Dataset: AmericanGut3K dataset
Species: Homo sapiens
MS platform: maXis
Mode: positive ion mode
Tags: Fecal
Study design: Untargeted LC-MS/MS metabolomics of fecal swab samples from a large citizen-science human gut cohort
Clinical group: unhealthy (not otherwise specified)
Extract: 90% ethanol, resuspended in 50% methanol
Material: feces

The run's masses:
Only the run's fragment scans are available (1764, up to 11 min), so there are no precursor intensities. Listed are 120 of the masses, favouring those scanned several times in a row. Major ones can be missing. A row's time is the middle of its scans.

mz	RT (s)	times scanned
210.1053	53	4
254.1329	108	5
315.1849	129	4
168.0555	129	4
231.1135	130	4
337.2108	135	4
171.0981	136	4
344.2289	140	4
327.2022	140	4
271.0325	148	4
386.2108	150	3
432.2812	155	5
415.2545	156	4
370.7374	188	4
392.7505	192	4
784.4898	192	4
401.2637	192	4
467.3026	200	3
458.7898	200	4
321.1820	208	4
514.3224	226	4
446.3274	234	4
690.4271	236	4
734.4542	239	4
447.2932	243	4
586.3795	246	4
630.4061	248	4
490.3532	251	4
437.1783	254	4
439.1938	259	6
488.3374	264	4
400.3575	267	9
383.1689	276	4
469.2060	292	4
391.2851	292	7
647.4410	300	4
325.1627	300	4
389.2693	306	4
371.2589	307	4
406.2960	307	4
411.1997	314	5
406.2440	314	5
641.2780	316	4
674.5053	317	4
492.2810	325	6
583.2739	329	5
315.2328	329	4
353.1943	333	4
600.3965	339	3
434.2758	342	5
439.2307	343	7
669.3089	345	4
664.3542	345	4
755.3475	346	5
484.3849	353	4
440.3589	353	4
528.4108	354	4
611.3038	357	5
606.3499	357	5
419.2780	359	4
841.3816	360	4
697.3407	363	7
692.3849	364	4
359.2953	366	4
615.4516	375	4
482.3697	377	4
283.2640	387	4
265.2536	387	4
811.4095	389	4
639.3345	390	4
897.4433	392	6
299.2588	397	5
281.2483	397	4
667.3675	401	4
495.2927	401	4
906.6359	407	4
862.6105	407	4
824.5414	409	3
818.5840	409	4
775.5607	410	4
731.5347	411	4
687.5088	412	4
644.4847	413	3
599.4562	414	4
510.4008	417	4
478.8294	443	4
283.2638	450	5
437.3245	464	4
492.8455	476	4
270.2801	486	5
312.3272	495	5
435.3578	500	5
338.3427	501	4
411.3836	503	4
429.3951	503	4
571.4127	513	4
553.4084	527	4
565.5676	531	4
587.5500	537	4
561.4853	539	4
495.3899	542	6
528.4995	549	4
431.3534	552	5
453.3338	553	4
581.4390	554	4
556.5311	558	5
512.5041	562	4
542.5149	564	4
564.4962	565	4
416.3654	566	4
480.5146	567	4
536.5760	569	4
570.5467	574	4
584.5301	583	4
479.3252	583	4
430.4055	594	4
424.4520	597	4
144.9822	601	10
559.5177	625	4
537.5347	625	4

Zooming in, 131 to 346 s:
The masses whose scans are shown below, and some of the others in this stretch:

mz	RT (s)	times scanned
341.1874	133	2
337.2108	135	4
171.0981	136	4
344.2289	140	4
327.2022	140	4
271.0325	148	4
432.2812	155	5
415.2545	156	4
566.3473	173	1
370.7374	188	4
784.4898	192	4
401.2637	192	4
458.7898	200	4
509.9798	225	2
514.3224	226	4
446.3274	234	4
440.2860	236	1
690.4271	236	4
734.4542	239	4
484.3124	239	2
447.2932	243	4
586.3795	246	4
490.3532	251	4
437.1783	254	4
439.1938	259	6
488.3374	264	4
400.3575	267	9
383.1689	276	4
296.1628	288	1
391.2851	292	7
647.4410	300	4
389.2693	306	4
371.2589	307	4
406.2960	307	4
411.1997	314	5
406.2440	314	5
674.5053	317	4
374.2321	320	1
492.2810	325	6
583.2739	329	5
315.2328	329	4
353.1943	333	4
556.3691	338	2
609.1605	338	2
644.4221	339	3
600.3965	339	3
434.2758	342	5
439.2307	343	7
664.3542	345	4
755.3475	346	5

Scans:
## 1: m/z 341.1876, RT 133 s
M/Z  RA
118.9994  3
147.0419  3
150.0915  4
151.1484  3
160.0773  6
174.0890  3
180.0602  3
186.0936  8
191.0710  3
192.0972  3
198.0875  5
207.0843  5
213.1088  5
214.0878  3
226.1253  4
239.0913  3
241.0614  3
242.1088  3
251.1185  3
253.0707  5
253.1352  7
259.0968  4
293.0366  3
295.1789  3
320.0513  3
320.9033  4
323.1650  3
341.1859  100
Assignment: Best ion formula, uncertain: C20H25N2O3+.

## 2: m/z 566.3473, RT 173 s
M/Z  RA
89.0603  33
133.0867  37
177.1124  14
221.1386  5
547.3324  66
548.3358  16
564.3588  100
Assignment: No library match. No formula scored well. By mass alone: 89.0603 C4H9O2+.

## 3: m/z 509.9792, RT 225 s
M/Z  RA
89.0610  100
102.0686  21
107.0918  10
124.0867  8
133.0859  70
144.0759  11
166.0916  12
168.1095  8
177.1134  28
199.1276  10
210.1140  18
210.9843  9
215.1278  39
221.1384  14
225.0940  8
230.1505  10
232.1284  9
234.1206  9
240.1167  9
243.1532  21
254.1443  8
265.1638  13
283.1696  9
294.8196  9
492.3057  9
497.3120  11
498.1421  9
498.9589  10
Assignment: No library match. No formula scored well. By mass alone: 144.0759 C5H10N3O2+.

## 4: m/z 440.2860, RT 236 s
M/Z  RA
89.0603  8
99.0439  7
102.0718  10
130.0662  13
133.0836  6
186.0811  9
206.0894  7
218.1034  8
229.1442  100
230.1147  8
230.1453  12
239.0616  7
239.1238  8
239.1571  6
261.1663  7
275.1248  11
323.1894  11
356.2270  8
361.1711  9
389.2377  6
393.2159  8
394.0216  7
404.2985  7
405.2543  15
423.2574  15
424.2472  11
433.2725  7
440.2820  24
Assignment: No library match. No formula scored well. Losses from the precursor: NH3 to 423.2574. By mass alone: 89.0603 C4H9O2+.

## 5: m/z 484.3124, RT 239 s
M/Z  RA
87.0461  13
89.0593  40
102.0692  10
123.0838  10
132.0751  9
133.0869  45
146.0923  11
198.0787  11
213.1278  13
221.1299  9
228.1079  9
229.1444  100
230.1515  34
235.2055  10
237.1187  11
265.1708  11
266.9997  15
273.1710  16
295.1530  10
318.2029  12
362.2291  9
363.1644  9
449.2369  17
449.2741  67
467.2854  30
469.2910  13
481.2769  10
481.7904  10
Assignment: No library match. No formula scored well. Losses from the precursor: NH3 to 467.2854, H2O + NH3 to 449.2741. By mass alone: 89.0593 C4H9O2+.

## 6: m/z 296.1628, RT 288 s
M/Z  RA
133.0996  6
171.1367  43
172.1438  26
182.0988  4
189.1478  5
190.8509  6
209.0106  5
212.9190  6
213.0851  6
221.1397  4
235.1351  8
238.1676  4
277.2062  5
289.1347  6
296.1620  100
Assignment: Best ion formula, uncertain: C17H23NNaO2+. This ion alone may not settle the call.

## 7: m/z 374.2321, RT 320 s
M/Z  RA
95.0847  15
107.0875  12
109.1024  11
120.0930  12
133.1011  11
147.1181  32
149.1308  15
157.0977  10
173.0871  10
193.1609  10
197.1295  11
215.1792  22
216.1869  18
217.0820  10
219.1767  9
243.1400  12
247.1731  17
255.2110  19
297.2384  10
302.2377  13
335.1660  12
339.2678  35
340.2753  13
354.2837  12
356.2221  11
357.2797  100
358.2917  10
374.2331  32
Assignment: Ion formula C17H37NNaO4S+; adduct and structure open. This ion alone may not settle the call.

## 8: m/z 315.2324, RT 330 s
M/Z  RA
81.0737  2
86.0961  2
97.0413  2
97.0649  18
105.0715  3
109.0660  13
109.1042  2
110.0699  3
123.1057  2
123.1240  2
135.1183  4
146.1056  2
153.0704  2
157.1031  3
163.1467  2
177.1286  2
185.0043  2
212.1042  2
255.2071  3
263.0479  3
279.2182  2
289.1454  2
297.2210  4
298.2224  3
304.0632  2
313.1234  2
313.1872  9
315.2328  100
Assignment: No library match. No formula scored well. Losses from the precursor: H2O to 297.2210. By mass alone: 97.0649 C6H9O+, 86.0961 C5H12N+.

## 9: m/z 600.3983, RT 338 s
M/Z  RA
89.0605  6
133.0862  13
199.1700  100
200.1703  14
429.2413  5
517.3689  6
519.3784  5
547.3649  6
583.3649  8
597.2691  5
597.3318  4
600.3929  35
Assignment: Tentatively CCCCCCCCCC(=O)OCCOCCOCCOCCOCCOCCOCCOCCOCC(=O)O (C28H54O12, [M+NH4]+). This scan alone may not settle the call. Estimated probability 0.66.
Peaks:
89.0605 = C4H9O2+
199.1700 = C12H23O2+
583.3649 = C28H55O12+ loss of NH3
600.3929 = precursor
Possible structures for C28H54O12 [M+NH4]+ (probability):
0.66 CCCCCCCCCC(=O)OCCOCCOCCOCCOCCOCCOCCOCCOCC(=O)O
0.34 something else

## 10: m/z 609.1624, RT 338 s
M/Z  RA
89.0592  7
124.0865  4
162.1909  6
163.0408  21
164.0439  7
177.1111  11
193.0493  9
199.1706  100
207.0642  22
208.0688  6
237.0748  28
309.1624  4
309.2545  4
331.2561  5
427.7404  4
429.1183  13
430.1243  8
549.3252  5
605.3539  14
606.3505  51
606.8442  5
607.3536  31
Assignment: Best ion formula, uncertain: C31H29O13+. This scan alone may not settle the call.

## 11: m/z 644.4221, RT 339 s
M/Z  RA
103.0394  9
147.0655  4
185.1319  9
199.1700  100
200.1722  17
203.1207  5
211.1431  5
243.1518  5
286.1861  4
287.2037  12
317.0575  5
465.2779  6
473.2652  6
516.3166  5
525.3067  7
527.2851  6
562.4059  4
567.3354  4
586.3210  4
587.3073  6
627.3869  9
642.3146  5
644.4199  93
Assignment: Best ion formula, uncertain: C30H62NO13+. This scan alone may not settle the call. Estimated probability 0.84.
Peaks:
103.0394 = C4H7O3+
147.0655 = C6H11O4+
185.1319 = C14H17+
199.1700 = C12H23O2+
567.3354 = C27H51O12+
644.4199 = precursor

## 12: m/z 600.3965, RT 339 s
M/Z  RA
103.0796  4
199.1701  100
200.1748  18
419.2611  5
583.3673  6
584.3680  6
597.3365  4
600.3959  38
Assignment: Best ion formula, uncertain: C28H58NO12+. This scan alone may not settle the call. Estimated probability 0.78.
Peaks:
199.1701 = C12H23O2+
583.3673 = C28H55O12+ loss of NH3
600.3959 = precursor

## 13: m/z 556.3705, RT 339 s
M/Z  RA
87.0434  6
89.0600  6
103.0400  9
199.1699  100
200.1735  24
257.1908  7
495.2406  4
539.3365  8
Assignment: Best ion formula, uncertain: C26H54NO11+. This scan alone may not settle the call. Estimated probability 0.74.
Peaks:
87.0434 = C4H7O2+
89.0600 = C4H9O2+
199.1699 = C12H23O2+
257.1908 = C18H25O+

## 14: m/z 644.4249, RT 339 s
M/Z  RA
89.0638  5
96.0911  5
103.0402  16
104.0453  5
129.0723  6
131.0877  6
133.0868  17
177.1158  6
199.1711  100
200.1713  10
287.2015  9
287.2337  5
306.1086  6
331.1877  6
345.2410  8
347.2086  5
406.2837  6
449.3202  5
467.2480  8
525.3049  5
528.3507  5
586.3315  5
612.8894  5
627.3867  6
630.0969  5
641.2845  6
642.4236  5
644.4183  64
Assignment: Best ion formula, uncertain: C30H62NO13+. This scan alone may not settle the call.

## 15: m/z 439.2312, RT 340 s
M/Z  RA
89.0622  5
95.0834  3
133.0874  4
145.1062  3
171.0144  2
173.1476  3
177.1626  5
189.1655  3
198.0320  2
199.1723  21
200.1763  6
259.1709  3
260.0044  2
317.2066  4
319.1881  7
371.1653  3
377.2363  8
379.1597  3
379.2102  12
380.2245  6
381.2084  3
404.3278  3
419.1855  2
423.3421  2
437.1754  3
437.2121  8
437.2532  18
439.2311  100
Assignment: Best ion formula, uncertain: C21H36NaO8+. This scan alone may not settle the call.

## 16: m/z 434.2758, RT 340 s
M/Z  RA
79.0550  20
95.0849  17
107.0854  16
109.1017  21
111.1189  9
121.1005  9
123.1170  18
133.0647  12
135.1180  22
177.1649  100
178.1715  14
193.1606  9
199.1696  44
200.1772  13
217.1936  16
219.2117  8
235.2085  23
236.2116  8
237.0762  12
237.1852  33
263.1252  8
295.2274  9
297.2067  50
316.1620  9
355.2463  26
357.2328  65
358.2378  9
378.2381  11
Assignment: Best ion formula, uncertain: C21H40NO8+. Estimated probability 0.62.
Peaks:
79.0550 = C6H7+
95.0849 = C7H11+
107.0854 = C8H11+
109.1017 = C8H13+
121.1005 = C9H13+
123.1170 = C9H15+
133.0647 = C9H9O+
199.1696 = C12H23O2+
217.1936 = C16H25+
219.2117 = C16H27+
237.0762 = C12H13O5+
237.1852 = C15H25O2+
295.2274 = C18H31O3+
297.2067 = C17H29O4+
355.2463 = C20H35O5+ loss of CH5NO3

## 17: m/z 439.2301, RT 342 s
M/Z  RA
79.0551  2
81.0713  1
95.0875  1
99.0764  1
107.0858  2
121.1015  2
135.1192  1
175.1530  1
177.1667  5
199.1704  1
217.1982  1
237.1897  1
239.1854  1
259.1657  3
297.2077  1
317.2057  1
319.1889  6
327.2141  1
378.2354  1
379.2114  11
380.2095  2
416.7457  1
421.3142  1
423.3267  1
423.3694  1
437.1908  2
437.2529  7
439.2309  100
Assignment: Ion formula C21H36NaO8+; adduct and structure open. This scan alone may not settle the call. Estimated probability 0.92.
Peaks:
79.0551 = C6H7+
107.0858 = C8H11+
121.1015 = C9H13+
259.1657 = C15H24NaO2+
379.2114 = C21H31O6+
439.2309 = precursor

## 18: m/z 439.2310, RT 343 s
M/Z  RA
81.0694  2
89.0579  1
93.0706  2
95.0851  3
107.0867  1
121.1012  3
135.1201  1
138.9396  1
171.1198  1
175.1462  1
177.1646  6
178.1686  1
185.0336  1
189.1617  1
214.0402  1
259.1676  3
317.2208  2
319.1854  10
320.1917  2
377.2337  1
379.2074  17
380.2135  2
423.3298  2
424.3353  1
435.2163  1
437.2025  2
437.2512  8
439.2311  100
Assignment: Ion formula C21H36NaO8+; adduct and structure open. This scan alone may not settle the call. Estimated probability 0.92.
Peaks:
81.0694 = C6H9+
93.0706 = C7H9+
95.0851 = C7H11+
121.1012 = C9H13+
259.1676 = C15H24NaO2+
319.1854 = C17H28NaO4+
379.2074 = C19H32NaO6+ loss of C2H4O2
439.2311 = precursor

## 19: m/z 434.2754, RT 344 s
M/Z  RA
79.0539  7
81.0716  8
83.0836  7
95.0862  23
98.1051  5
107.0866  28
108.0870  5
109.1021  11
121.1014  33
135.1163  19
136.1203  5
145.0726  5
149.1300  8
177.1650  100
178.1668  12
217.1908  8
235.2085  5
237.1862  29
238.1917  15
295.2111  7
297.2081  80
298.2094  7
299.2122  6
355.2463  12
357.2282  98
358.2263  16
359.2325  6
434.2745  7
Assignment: Ion formula C21H40NO8+; adduct and structure open. Estimated probability 1.00. Class: Carboxylic acids and derivatives.
Peaks:
79.0539 = C6H7+
95.0862 = C7H11+
121.1014 = C9H13+
135.1163 = C10H15+
295.2111 = C14H31O6+
297.2081 = C20H27NO+•
355.2463 = C20H35O5+ loss of CH5NO3
357.2282 = C19H33O6+ loss of C2H7NO2
434.2745 = precursor

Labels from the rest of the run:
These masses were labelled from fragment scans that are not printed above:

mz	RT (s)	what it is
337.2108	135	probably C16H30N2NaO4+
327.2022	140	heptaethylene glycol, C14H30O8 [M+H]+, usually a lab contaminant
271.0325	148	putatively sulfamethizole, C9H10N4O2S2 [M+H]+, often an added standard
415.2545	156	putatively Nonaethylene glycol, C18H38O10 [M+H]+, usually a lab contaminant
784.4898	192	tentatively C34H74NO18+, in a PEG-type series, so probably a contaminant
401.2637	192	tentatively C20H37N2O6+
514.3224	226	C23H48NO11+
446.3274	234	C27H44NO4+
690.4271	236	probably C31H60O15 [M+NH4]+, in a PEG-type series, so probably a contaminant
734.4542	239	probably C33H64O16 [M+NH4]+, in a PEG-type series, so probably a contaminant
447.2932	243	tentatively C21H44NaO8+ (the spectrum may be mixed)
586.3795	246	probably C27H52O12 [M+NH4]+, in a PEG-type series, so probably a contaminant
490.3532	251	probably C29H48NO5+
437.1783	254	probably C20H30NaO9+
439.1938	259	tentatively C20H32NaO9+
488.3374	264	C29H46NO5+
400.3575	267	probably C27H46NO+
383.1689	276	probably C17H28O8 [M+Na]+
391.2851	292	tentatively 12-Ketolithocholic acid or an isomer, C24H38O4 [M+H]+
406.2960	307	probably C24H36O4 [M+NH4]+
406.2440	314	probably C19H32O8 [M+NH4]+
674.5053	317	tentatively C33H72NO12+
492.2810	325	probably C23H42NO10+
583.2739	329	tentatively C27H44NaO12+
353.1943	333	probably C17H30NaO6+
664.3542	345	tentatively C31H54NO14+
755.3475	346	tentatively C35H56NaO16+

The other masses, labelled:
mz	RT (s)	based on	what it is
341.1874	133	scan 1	tentatively C20H25N2O3+
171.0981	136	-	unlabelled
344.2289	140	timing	probably [M+NH4]+ of the molecule that gives 327.2022 (heptaethylene glycol), usually a lab contaminant
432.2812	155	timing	probably [M+NH4]+ of the molecule that gives 415.2545 (putatively Nonaethylene glycol), usually a lab contaminant
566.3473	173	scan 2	unlabelled
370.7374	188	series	probably a PEG-type polymer or detergent, in a series with steps of C2H4O
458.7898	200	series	probably a PEG-type polymer or detergent, in a series with steps of C2H4O
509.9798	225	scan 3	unlabelled
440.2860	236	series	probably a PEG-type polymer or detergent, in a series with steps of C2H4O
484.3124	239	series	probably a PEG-type polymer or detergent, in a series with steps of C2H4O
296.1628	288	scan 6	tentatively C17H23NNaO2+
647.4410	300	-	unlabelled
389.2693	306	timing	probably [M+H]+ of the molecule that gives 406.2960 (C24H36O4)
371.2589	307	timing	probably [M+H-H2O]+ of the molecule that gives 406.2960 (C24H36O4)
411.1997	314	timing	probably [M+Na]+ of the molecule that gives 406.2440 (C19H32O8)
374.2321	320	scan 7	probably C17H37NNaO4S+
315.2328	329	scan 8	unlabelled
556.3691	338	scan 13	tentatively C26H54NO11+
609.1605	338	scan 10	tentatively C31H29O13+
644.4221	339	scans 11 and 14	tentatively C30H62NO13+
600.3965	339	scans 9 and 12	tentatively CCCCCCCCCC(=O)OCCOCCOCCOCCOCCOCCOCCOCCOCC(=O)O, C28H54O12 [M+NH4]+, usually a lab contaminant
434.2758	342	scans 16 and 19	tentatively C21H40NO8+
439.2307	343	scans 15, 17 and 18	tentatively C21H36NaO8+

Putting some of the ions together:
- At 140 s, 2 masses probably come from one molecule, heptaethylene glycol (C14H30O8), usually a lab contaminant: 327.2022 [M+H]+ and 344.2289 [M+NH4]+.
- At 156 s, 2 masses probably come from one molecule, putatively Nonaethylene glycol (C18H38O10), usually a lab contaminant: 415.2545 [M+H]+ and 432.2812 [M+NH4]+.
- At 307 s, 3 masses probably come from one molecule, C24H36O4: 406.2960 [M+NH4]+, 389.2693 [M+H]+ and 371.2589 [M+H-H2O]+.
- At 314 s, 2 masses probably come from one molecule, C19H32O8: 406.2440 [M+NH4]+ and 411.1997 [M+Na]+.